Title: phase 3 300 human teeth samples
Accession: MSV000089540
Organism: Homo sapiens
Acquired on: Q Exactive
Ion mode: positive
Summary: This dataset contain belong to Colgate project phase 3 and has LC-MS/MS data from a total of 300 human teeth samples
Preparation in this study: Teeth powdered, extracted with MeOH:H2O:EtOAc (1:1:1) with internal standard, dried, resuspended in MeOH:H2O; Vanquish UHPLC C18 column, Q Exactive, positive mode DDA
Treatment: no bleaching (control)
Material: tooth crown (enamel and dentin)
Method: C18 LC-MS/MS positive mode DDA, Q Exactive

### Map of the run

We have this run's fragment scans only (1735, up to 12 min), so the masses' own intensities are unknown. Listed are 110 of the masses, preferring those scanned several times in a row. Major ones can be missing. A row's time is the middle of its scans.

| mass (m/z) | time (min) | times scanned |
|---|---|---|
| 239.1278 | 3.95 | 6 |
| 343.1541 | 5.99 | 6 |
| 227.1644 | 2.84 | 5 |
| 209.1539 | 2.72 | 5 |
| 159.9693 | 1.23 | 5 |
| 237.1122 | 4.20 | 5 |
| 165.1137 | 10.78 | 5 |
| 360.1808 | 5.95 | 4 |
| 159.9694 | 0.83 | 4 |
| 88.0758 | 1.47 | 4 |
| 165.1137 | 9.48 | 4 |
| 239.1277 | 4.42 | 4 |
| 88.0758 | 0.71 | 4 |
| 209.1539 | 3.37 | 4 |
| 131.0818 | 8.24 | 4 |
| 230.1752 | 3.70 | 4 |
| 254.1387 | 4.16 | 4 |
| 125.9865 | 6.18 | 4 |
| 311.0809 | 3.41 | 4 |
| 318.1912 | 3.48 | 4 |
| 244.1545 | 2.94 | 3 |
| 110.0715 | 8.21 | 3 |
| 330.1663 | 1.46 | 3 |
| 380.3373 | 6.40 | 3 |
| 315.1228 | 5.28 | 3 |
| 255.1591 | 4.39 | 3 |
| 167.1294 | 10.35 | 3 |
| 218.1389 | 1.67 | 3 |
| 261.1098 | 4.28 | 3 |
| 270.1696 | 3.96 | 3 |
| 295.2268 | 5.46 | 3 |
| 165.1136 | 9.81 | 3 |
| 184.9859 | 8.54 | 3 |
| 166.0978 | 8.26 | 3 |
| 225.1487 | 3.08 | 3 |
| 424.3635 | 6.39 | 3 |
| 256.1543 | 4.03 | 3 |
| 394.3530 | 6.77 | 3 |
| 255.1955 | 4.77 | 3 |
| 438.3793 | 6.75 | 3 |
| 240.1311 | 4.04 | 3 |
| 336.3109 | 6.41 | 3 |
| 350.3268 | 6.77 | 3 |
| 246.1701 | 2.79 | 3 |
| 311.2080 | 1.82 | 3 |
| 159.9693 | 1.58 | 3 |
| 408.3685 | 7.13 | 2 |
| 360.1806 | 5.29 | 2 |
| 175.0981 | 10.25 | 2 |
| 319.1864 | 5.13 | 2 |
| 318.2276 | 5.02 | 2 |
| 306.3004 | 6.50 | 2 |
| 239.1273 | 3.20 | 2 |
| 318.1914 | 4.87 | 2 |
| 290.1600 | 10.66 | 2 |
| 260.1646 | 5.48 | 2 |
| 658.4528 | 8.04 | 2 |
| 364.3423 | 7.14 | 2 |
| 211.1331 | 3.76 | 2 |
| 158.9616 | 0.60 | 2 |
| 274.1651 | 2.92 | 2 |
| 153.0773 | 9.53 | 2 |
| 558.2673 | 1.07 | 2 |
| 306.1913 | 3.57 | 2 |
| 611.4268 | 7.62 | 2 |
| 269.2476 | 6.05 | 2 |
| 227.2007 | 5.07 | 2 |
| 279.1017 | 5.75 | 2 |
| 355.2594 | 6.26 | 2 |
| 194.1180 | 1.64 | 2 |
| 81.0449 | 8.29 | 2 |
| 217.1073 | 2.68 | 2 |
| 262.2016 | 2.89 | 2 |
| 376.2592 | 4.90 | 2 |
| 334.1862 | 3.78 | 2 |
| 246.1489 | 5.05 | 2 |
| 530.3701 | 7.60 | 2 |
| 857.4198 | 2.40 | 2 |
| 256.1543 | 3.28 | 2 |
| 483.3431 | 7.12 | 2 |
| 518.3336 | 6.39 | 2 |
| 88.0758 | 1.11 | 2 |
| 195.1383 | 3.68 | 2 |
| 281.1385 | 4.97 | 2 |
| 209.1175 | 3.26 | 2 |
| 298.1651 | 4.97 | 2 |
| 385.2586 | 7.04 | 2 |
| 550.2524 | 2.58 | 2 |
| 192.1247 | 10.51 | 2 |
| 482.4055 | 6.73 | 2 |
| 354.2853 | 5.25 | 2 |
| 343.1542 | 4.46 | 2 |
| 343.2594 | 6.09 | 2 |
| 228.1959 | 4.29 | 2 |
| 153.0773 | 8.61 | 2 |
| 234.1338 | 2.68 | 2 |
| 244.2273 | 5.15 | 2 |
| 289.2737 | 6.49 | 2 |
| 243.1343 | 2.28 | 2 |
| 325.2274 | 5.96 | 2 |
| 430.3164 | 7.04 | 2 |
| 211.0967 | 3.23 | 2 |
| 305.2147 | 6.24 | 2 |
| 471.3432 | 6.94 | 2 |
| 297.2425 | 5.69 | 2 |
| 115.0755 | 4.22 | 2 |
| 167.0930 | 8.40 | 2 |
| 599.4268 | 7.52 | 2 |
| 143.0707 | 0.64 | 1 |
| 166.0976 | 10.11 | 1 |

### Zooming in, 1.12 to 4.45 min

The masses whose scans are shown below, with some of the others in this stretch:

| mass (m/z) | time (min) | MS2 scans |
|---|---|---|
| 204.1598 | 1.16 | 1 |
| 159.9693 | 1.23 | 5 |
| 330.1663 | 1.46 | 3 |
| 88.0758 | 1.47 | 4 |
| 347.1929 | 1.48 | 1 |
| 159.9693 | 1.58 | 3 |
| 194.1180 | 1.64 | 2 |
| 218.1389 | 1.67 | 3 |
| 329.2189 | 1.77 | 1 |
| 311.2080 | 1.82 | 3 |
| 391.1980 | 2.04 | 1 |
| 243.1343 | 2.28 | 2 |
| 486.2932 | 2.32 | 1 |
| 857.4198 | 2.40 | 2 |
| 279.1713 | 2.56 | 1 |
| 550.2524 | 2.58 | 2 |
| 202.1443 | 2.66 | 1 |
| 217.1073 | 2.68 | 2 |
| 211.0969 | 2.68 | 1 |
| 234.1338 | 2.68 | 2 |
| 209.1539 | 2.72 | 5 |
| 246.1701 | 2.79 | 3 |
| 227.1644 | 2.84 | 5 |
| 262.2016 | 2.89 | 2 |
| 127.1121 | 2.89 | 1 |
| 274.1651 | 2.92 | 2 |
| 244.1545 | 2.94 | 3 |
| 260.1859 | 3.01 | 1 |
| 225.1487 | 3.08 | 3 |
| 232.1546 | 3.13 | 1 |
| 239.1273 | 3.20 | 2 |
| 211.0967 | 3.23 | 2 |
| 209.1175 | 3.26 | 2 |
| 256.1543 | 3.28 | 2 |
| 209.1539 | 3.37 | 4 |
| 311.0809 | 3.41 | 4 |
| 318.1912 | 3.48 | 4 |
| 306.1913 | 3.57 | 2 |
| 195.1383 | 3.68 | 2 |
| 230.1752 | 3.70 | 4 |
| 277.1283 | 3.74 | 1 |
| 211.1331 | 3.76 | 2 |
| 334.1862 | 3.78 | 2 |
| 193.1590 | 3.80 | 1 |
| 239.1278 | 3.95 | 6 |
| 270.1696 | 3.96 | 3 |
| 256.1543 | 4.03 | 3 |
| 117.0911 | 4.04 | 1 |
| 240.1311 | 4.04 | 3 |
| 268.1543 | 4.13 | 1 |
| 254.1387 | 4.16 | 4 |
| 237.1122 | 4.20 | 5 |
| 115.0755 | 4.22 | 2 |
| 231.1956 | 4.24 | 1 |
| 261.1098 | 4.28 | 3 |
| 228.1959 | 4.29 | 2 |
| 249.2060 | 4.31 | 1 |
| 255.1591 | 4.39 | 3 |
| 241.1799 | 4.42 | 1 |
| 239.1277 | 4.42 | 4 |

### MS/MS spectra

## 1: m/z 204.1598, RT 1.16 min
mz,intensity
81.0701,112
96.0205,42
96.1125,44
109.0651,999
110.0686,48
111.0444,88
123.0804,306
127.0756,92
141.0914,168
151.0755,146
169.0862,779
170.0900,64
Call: Ion formula C10H22NO3+; adduct and structure open.
Peak assignments: m/z 141.0914 C8H13O2+ | m/z 127.0756 C7H11O2+ | m/z 123.0804 C8H11O+ | m/z 111.0444 C6H7O2+ | m/z 109.0651 C7H9O+ | m/z 81.0701 C6H9+

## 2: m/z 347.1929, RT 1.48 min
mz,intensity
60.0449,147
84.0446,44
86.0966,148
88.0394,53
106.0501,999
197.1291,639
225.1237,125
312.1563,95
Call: Likely formula C14H23N3O6 ([M+NH4]+, ion C14H27N4O6+).
Ranked candidates: Gln-Ile-Ser, CCC(C)C(NC(=O)C(N)CCC(N)=O)C(=O)NC(CO)C(=O)O as [M+H]+ 5% | Gln-Leu-Ser, CC(C)CC(NC(=O)C(N)CCC(N)=O)C(=O)NC(CO)C(=O)O as [M+H]+ 5% | CC(C)CC(NC(=O)C1CCC(=O)N1)C(=O)NC(CO)C(=O)O as [M+NH4]+ (in silico) 4% | none of these 86%
Peak assignments: m/z 312.1563 C14H22N3O5+ (loss of H2O + NH3) | m/z 225.1237 C11H17N2O3+ | m/z 197.1291 C10H17N2O2+ | m/z 106.0501 C3H8NO3+ | m/z 88.0394 C3H6NO2+ | m/z 86.0966 C5H12N+ | m/z 84.0446 C4H6NO+ | m/z 60.0449 C2H6NO+

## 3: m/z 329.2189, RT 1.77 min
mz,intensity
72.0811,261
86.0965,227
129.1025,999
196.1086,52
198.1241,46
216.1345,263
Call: Likely formula C15H28N4O4 ([M+H]+, ion C15H29N4O4+).
Ranked candidates for C15H28N4O4 [M+H]+: CCC(C)C(N)C(=O)NC(CO)C(=O)N1CCCC1C(=O)NC (in silico) 11% | none of these 89%
Peak assignments: m/z 216.1345 C9H18N3O3+ | m/z 198.1241 C9H16N3O2+ | m/z 196.1086 C9H14N3O2+ | m/z 129.1025 C6H13N2O+ | m/z 86.0965 C5H12N+ | m/z 72.0811 C4H10N+

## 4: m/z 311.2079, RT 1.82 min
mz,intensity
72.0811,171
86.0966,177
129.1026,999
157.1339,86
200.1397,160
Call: Ion formula C15H27N4O3+; adduct and structure open. This ion alone may not settle the call.
Peak assignments: m/z 200.1397 C9H18N3O2+ | m/z 157.1339 C8H17N2O+ | m/z 129.1026 C6H13N2O+ | m/z 86.0966 C5H12N+ | m/z 72.0811 C4H10N+

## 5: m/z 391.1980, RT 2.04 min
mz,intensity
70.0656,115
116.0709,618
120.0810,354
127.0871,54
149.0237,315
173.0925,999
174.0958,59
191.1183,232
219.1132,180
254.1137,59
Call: Likely formula C19H26N4O5 ([M+H]+, ion C19H27N4O5+).
Ranked candidates for C19H26N4O5 [M+H]+: CC(NC(=O)C(N)Cc1ccccc1)C(=O)NCC(=O)N1CCCC1C(=O)O (in silico) 22% | none of these 78%
Peak assignments: m/z 254.1137 C11H16N3O4+ | m/z 219.1132 C12H15N2O2+ | m/z 191.1183 C11H15N2O+ | m/z 173.0925 C7H13N2O3+ | m/z 149.0237 C8H5O3+ | m/z 127.0871 C6H11N2O+ | m/z 120.0810 C8H10N+ | m/z 116.0709 C5H10NO2+ | m/z 70.0656 C4H8N+

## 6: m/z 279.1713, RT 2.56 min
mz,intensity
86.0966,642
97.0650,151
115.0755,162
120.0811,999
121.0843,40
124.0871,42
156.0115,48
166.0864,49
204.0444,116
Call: Likely formula C15H22N2O3 ([M+H]+, ion C15H23N2O3+). Class: Carboxylic acids and derivatives.
Peak assignments: m/z 166.0864 C9H12NO2+ | m/z 120.0811 C8H10N+ | m/z 115.0755 C6H11O2+ | m/z 97.0650 C6H9O+ | m/z 86.0966 C5H12N+

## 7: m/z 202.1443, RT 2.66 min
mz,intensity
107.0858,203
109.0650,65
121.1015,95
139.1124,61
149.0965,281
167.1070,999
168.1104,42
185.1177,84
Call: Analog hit: gamma-Decalactone | CCCCCCC1CCC(=O)O1 | [M+NH4]+ | delta +13.9793 | +O -H2. Ion C10H20NO3+, neutral C10H16O3. The scaffold is a hypothesis.
Peak assignments: m/z 185.1177 C10H17O3+ (loss of NH3) | m/z 167.1070 C10H15O2+ (loss of H2O + NH3) | m/z 149.0965 C10H13O+ (loss of 2 H2O + NH3) | m/z 109.0650 C7H9O+ | m/z 107.0858 C8H11+

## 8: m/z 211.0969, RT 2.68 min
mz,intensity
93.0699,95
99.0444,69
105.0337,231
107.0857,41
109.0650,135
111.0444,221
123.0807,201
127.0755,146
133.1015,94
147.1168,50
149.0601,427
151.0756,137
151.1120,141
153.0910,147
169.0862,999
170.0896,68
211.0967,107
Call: Likely formula C11H14O4 ([M+H]+, ion C11H15O4+).
Peak assignments: m/z 211.0967 C11H15O4+ (precursor) | m/z 169.0862 C9H13O3+ (loss of C2H2O) | m/z 153.0910 C9H13O2+ (loss of C2H2O2) | m/z 151.0756 C9H11O2+ (loss of C2H4O2) | m/z 149.0601 C9H9O2+ (loss of C2H6O2) | m/z 133.1015 C10H13+ (loss of CH2O4) | m/z 127.0755 C7H11O2+ (loss of C4H4O2) | m/z 123.0807 C8H11O+ (loss of C3H4O3) | m/z 111.0444 C6H7O2+ | m/z 109.0650 C7H9O+ | m/z 107.0857 C8H11+ | m/z 105.0337 C7H5O+ | m/z 99.0444 C5H7O2+ | m/z 93.0699 C7H9+

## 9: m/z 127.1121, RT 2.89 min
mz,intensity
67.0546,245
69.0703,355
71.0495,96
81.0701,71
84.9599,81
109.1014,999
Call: Ion formula C8H15O+; adduct and structure open.
Peak assignments: m/z 109.1014 C8H13+ (loss of H2O) | m/z 81.0701 C6H9+ (loss of C2H6O) | m/z 71.0495 C4H7O+ (loss of C4H8) | m/z 69.0703 C5H9+ (loss of C3H6O) | m/z 67.0546 C5H7+ (loss of C3H8O)

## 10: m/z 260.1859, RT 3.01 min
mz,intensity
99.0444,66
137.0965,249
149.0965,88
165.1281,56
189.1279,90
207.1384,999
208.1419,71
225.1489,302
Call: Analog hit: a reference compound | CC(C)(O)C1CC=C(CCO)C(O)C1 | [M+NH4]+ | delta +42.0106 | +C2H2O. Formula C13H22O4, [M+NH4]+. The link is tentative.
Peak assignments: m/z 225.1489 C13H21O3+ (loss of H2O + NH3) | m/z 207.1384 C13H19O2+ (loss of 2 H2O + NH3) | m/z 189.1279 C13H17O+ | m/z 165.1281 C11H17O+ | m/z 149.0965 C10H13O+ | m/z 137.0965 C9H13O+

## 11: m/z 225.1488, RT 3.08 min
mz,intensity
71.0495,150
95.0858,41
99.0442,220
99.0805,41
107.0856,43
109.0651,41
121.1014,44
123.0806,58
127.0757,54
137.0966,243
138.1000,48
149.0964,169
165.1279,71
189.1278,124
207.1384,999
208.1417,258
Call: Comes out with scan 10, and together they fit one molecule, C13H22O4, as [M+NH4]+ there and [M+H-H2O]+ here. The ion is then C13H21O3+.
Peak assignments: m/z 207.1384 C13H19O2+ (loss of H2O) | m/z 189.1278 C13H17O+ (loss of 2 H2O) | m/z 165.1279 C11H17O+ (loss of C2H4O2) | m/z 149.0964 C10H13O+ (loss of C3H8O2) | m/z 137.0966 C9H13O+ (loss of C4H8O2) | m/z 127.0757 C7H11O2+ (loss of C6H10O) | m/z 123.0806 C8H11O+ | m/z 121.1014 C9H13+ | m/z 109.0651 C7H9O+ | m/z 107.0856 C8H11+ | m/z 99.0805 C6H11O+ | m/z 99.0442 C5H7O2+ | m/z 95.0858 C7H11+ | m/z 71.0495 C4H7O+

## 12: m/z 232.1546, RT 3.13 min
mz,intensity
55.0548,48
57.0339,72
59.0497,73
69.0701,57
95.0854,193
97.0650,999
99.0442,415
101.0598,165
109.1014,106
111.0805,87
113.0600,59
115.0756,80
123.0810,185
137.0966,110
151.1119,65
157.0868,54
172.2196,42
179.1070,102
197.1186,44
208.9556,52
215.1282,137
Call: Ion formula C11H22NO4+; adduct and structure open.
Peak assignments: m/z 215.1282 C11H19O4+ (loss of NH3) | m/z 197.1186 C11H17O3+ (loss of H2O + NH3) | m/z 179.1070 C11H15O2+ (loss of 2 H2O + NH3) | m/z 157.0868 C8H13O3+ (loss of C3H9NO) | m/z 151.1119 C10H15O+ | m/z 137.0966 C9H13O+ | m/z 123.0810 C8H11O+ | m/z 115.0756 C6H11O2+ | m/z 113.0600 C6H9O2+ | m/z 111.0805 C7H11O+ | m/z 109.1014 C8H13+ | m/z 101.0598 C5H9O2+ | m/z 99.0442 C5H7O2+ | m/z 97.0650 C6H9O+ | m/z 95.0854 C7H11+ | m/z 69.0701 C5H9+ | m/z 59.0497 C3H7O+ | m/z 57.0339 C3H5O+ | m/z 55.0548 C4H7+

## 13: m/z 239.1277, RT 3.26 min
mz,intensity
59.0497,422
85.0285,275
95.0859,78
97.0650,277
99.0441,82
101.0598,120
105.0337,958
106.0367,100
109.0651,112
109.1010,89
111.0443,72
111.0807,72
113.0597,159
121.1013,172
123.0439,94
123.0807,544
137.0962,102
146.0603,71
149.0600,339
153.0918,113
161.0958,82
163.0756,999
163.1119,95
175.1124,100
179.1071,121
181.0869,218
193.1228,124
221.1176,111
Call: Ion formula C13H19O4+; adduct and structure open.
Peak assignments: m/z 221.1176 C13H17O3+ (loss of H2O) | m/z 193.1228 C12H17O2+ (loss of CH2O2) | m/z 181.0869 C10H13O3+ (loss of C3H6O) | m/z 179.1071 C11H15O2+ (loss of C2H4O2) | m/z 175.1124 C12H15O+ (loss of CH2O2 + H2O) | m/z 163.1119 C11H15O+ (loss of C2H4O3) | m/z 163.0756 C10H11O2+ (loss of C3H8O2) | m/z 161.0958 C11H13O+ (loss of C2H6O3) | m/z 153.0918 C9H13O2+ (loss of C4H6O2) | m/z 149.0600 C9H9O2+ (loss of C4H10O2) | m/z 137.0962 C9H13O+ | m/z 123.0807 C8H11O+ | m/z 123.0439 C7H7O2+ | m/z 121.1013 C9H13+ | m/z 113.0597 C6H9O2+ | m/z 111.0807 C7H11O+ | m/z 111.0443 C6H7O2+ | m/z 109.1010 C8H13+ | m/z 109.0651 C7H9O+ | m/z 105.0337 C7H5O+ | m/z 101.0598 C5H9O2+ | m/z 99.0441 C5H7O2+ | m/z 97.0650 C6H9O+ | m/z 95.0859 C7H11+ | m/z 85.0285 C4H5O2+ | m/z 59.0497 C3H7O+

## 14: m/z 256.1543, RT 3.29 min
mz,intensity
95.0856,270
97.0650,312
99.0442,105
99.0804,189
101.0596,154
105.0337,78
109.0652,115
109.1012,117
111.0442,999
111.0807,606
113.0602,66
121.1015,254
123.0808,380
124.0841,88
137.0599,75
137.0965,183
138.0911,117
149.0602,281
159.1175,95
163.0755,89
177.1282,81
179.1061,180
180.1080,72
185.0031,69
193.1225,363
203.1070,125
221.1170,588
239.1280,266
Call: Tentative composition C13H22NO4+. This ion alone may not settle the call.
Peak assignments: m/z 239.1280 C13H19O4+ (loss of NH3) | m/z 221.1170 C13H17O3+ (loss of H2O + NH3) | m/z 203.1070 C13H15O2+ (loss of 2 H2O + NH3) | m/z 193.1225 C12H17O2+ (loss of CH5NO2) | m/z 179.1061 C11H15O2+ (loss of C2H7NO2) | m/z 177.1282 C12H17O+ (loss of CH5NO3) | m/z 163.0755 C10H11O2+ | m/z 159.1175 C12H15+ | m/z 137.0965 C9H13O+ | m/z 137.0599 C8H9O2+ | m/z 123.0808 C8H11O+ | m/z 121.1015 C9H13+ | m/z 113.0602 C6H9O2+ | m/z 111.0807 C7H11O+ | m/z 111.0442 C6H7O2+ | m/z 109.1012 C8H13+ | m/z 109.0652 C7H9O+ | m/z 105.0337 C7H5O+ | m/z 101.0596 C5H9O2+ | m/z 99.0804 C6H11O+ | m/z 99.0442 C5H7O2+ | m/z 97.0650 C6H9O+ | m/z 95.0856 C7H11+

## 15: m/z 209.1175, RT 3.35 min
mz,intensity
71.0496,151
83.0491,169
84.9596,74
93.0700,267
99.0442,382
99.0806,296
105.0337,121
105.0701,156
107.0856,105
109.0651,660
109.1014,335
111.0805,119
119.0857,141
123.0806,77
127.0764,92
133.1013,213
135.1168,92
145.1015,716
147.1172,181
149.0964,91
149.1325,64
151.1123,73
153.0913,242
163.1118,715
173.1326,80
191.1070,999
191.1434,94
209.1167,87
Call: Ion formula C12H17O3+; adduct and structure open.
Peak assignments: m/z 209.1167 C12H17O3+ (precursor) | m/z 191.1070 C12H15O2+ (loss of H2O) | m/z 163.1118 C11H15O+ (loss of CH2O2) | m/z 153.0913 C9H13O2+ (loss of C3H4O) | m/z 151.1123 C10H15O+ (loss of C2H2O2) | m/z 149.0964 C10H13O+ (loss of C2H4O2) | m/z 147.1172 C11H15+ (loss of CH2O3) | m/z 145.1015 C11H13+ (loss of CH2O2 + H2O) | m/z 135.1168 C10H15+ (loss of C2H2O3) | m/z 133.1013 C10H13+ (loss of C2H4O3) | m/z 127.0764 C7H11O2+ (loss of C5H6O) | m/z 123.0806 C8H11O+ (loss of C4H6O2) | m/z 119.0857 C9H11+ (loss of C3H6O3) | m/z 111.0805 C7H11O+ (loss of C5H6O2) | m/z 109.1014 C8H13+ | m/z 109.0651 C7H9O+ | m/z 107.0856 C8H11+ | m/z 105.0701 C8H9+ | m/z 105.0337 C7H5O+ | m/z 99.0806 C6H11O+ | m/z 99.0442 C5H7O2+ | m/z 93.0700 C7H9+ | m/z 83.0491 C5H7O+ | m/z 71.0496 C4H7O+

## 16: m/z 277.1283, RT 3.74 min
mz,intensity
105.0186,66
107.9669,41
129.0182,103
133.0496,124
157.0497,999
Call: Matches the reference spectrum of Triethyl citrate. Formula C12H20O7, ion [M+H]+, structure CCOC(=O)CC(O)(CC(=O)OCC)C(=O)OCC.
Peak assignments: m/z 157.0497 C7H9O4+ | m/z 133.0496 C5H9O4+ | m/z 129.0182 C5H5O4+ | m/z 105.0186 C3H5O4+

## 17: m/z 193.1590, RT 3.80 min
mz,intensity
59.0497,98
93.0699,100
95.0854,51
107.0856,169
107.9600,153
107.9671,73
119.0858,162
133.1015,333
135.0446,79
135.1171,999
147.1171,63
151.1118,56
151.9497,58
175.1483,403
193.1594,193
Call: Ion formula C13H21O+; adduct and structure open.
Peak assignments: m/z 193.1594 C13H21O+ (precursor) | m/z 175.1483 C13H19+ (loss of H2O) | m/z 151.1118 C10H15O+ (loss of C3H6) | m/z 147.1171 C11H15+ (loss of C2H6O) | m/z 135.1171 C10H15+ (loss of C3H6O) | m/z 133.1015 C10H13+ (loss of C3H8O) | m/z 119.0858 C9H11+ (loss of C4H10O) | m/z 107.0856 C8H11+ (loss of C5H10O) | m/z 95.0854 C7H11+ (loss of C6H10O) | m/z 93.0699 C7H9+ | m/z 59.0497 C3H7O+

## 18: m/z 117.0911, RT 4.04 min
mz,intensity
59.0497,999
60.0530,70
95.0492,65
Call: Ion formula C6H13O2+; adduct and structure open.
Peak assignments: m/z 59.0497 C3H7O+ (loss of C3H6O)

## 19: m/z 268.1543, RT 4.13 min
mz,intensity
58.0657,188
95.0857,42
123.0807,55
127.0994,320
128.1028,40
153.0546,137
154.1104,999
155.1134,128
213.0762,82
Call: Tentative composition C14H22NO4+. This ion alone may not settle the call. Some main peaks are unassigned, so the spectrum may be mixed.

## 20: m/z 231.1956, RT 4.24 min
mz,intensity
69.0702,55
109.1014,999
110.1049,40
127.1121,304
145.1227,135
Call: Likely formula C13H26O3 ([M+H]+, ion C13H27O3+). Class: Fatty Acyls.
Peak assignments: m/z 145.1227 C8H17O2+ (loss of C5H10O) | m/z 127.1121 C8H15O+ | m/z 109.1014 C8H13+ | m/z 69.0702 C5H9+

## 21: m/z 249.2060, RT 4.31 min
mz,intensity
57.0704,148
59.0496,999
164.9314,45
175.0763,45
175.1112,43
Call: Likely formula C13H28O4 ([M+H]+, ion C13H29O4+). Class: Organooxygen compounds.
Ranked candidates for C13H28O4 [M+H]+: Tri(propylene glycol) butyl ether, CCCCOCC(C)OCC(C)OCC(C)O 11% | 2-[2-(2-butoxypropoxy)propoxy]propan-1-ol, CCCCOC(C)COC(C)COC(C)CO 4% | 3-[3-(3-butoxypropoxy)propoxy]propan-1-ol, CCCCOCCCOCCCOCCCO 3% | none of these 82%
Peak assignments: m/z 59.0496 C3H7O+ | m/z 57.0704 C4H9+

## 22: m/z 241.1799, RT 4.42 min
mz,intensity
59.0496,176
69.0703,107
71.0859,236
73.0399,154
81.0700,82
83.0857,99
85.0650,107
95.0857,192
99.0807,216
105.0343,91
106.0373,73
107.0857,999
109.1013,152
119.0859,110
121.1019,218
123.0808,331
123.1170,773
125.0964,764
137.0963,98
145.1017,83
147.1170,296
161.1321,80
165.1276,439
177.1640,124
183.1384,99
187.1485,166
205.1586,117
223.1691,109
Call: Ion formula C14H25O3+; adduct and structure open.
Peak assignments: m/z 223.1691 C14H23O2+ (loss of H2O) | m/z 205.1586 C14H21O+ (loss of 2 H2O) | m/z 187.1485 C14H19+ (loss of 3 H2O) | m/z 183.1384 C11H19O2+ (loss of C3H6O) | m/z 177.1640 C13H21+ (loss of CH2O2 + H2O) | m/z 165.1276 C11H17O+ (loss of C3H8O2) | m/z 161.1321 C12H17+ | m/z 147.1170 C11H15+ | m/z 145.1017 C11H13+ | m/z 137.0963 C9H13O+ | m/z 125.0964 C8H13O+ | m/z 123.1170 C9H15+ | m/z 123.0808 C8H11O+ | m/z 121.1019 C9H13+ | m/z 119.0859 C9H11+ | m/z 109.1013 C8H13+ | m/z 107.0857 C8H11+ | m/z 105.0343 C7H5O+ | m/z 99.0807 C6H11O+ | m/z 95.0857 C7H11+ | m/z 85.0650 C5H9O+ | m/z 83.0857 C6H11+ | m/z 81.0700 C6H9+ | m/z 71.0859 C5H11+ | m/z 69.0703 C5H9+ | m/z 59.0496 C3H7O+

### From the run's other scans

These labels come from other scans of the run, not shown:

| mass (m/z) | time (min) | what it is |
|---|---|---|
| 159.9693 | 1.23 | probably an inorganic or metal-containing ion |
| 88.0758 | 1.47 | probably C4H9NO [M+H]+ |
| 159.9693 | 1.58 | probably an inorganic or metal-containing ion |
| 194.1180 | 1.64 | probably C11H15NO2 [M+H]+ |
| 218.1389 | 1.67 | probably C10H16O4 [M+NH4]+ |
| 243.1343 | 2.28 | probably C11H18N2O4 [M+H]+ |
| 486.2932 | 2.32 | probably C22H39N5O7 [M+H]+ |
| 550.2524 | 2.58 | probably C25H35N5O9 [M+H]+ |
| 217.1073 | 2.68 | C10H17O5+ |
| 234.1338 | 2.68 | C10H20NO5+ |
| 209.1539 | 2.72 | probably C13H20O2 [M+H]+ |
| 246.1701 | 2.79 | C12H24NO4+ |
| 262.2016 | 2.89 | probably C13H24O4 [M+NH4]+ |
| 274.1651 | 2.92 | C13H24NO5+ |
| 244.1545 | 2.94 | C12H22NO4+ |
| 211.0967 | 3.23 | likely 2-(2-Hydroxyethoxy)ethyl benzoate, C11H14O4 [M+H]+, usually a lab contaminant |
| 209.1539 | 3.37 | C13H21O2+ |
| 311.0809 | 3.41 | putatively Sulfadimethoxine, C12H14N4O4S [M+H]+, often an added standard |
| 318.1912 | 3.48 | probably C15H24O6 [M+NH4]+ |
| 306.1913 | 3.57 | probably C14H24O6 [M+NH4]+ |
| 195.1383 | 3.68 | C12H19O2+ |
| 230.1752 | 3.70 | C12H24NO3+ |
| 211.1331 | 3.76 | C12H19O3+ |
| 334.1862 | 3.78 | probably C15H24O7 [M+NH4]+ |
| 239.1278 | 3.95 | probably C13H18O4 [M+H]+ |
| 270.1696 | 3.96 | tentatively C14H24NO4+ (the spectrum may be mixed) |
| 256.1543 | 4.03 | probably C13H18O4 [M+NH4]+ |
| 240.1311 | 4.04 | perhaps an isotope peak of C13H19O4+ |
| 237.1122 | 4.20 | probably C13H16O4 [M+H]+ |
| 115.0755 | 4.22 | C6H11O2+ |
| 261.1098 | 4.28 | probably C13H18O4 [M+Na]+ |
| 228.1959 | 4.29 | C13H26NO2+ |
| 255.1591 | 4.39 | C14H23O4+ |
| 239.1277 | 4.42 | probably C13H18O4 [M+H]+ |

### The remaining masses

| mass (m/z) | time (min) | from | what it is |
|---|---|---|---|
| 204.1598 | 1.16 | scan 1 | C10H22NO3+ |
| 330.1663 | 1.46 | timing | probably [M+H]+ of the molecule that gives 347.1929 (C14H23N3O6) |
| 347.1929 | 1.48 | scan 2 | probably C14H23N3O6 [M+NH4]+ |
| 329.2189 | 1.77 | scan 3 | probably C15H28N4O4 [M+H]+ |
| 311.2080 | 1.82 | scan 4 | probably C15H27N4O3+ |
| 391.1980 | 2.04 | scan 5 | probably C19H26N4O5 [M+H]+ |
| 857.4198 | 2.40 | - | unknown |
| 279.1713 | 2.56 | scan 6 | probably C15H22N2O3 [M+H]+ |
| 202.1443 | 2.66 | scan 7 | probably C10H16O3 [M+NH4]+ |
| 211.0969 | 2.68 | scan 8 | probably C11H14O4 [M+H]+ |
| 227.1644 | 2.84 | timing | probably [M+H-H2O]+ of the molecule that gives 262.2016 (C13H24O4) |
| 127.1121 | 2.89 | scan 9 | C8H15O+ |
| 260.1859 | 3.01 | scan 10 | probably C13H22O4 [M+NH4]+ |
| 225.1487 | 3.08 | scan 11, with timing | probably [M+H-H2O]+ of the molecule that gives 260.1859 (C13H22O4) |
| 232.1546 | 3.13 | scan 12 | C11H22NO4+ |
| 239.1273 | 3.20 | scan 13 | C13H19O4+ |
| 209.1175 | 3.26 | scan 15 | C12H17O3+ |
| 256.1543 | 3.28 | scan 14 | tentatively C13H22NO4+ |
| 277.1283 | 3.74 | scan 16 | putatively Triethyl citrate, C12H20O7 [M+H]+, usually a lab contaminant |
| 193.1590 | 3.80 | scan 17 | C13H21O+ |
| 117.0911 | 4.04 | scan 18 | C6H13O2+ |
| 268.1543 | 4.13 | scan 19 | tentatively C14H22NO4+ (the spectrum may be mixed) |
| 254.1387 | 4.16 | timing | probably [M+NH4]+ of the molecule that gives 237.1122 (C13H16O4) |
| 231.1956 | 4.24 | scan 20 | probably C13H26O3 [M+H]+ |
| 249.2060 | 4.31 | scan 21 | probably C13H28O4 [M+H]+ |
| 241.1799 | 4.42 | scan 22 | C14H25O3+ |

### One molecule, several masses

- At 1.48 min, 2 masses probably come from one molecule, C14H23N3O6: 347.1929 [M+NH4]+ and 330.1663 [M+H]+.
- At 2.89 min, 2 masses probably come from one molecule, C13H24O4: 262.2016 [M+NH4]+ and 227.1644 [M+H-H2O]+.
- At 3.01 min, 2 masses probably come from one molecule, C13H22O4: 260.1859 [M+NH4]+ and 225.1487 [M+H-H2O]+.
- At 4.20 min, 2 masses probably come from one molecule, C13H16O4: 237.1122 [M+H]+ and 254.1387 [M+NH4]+.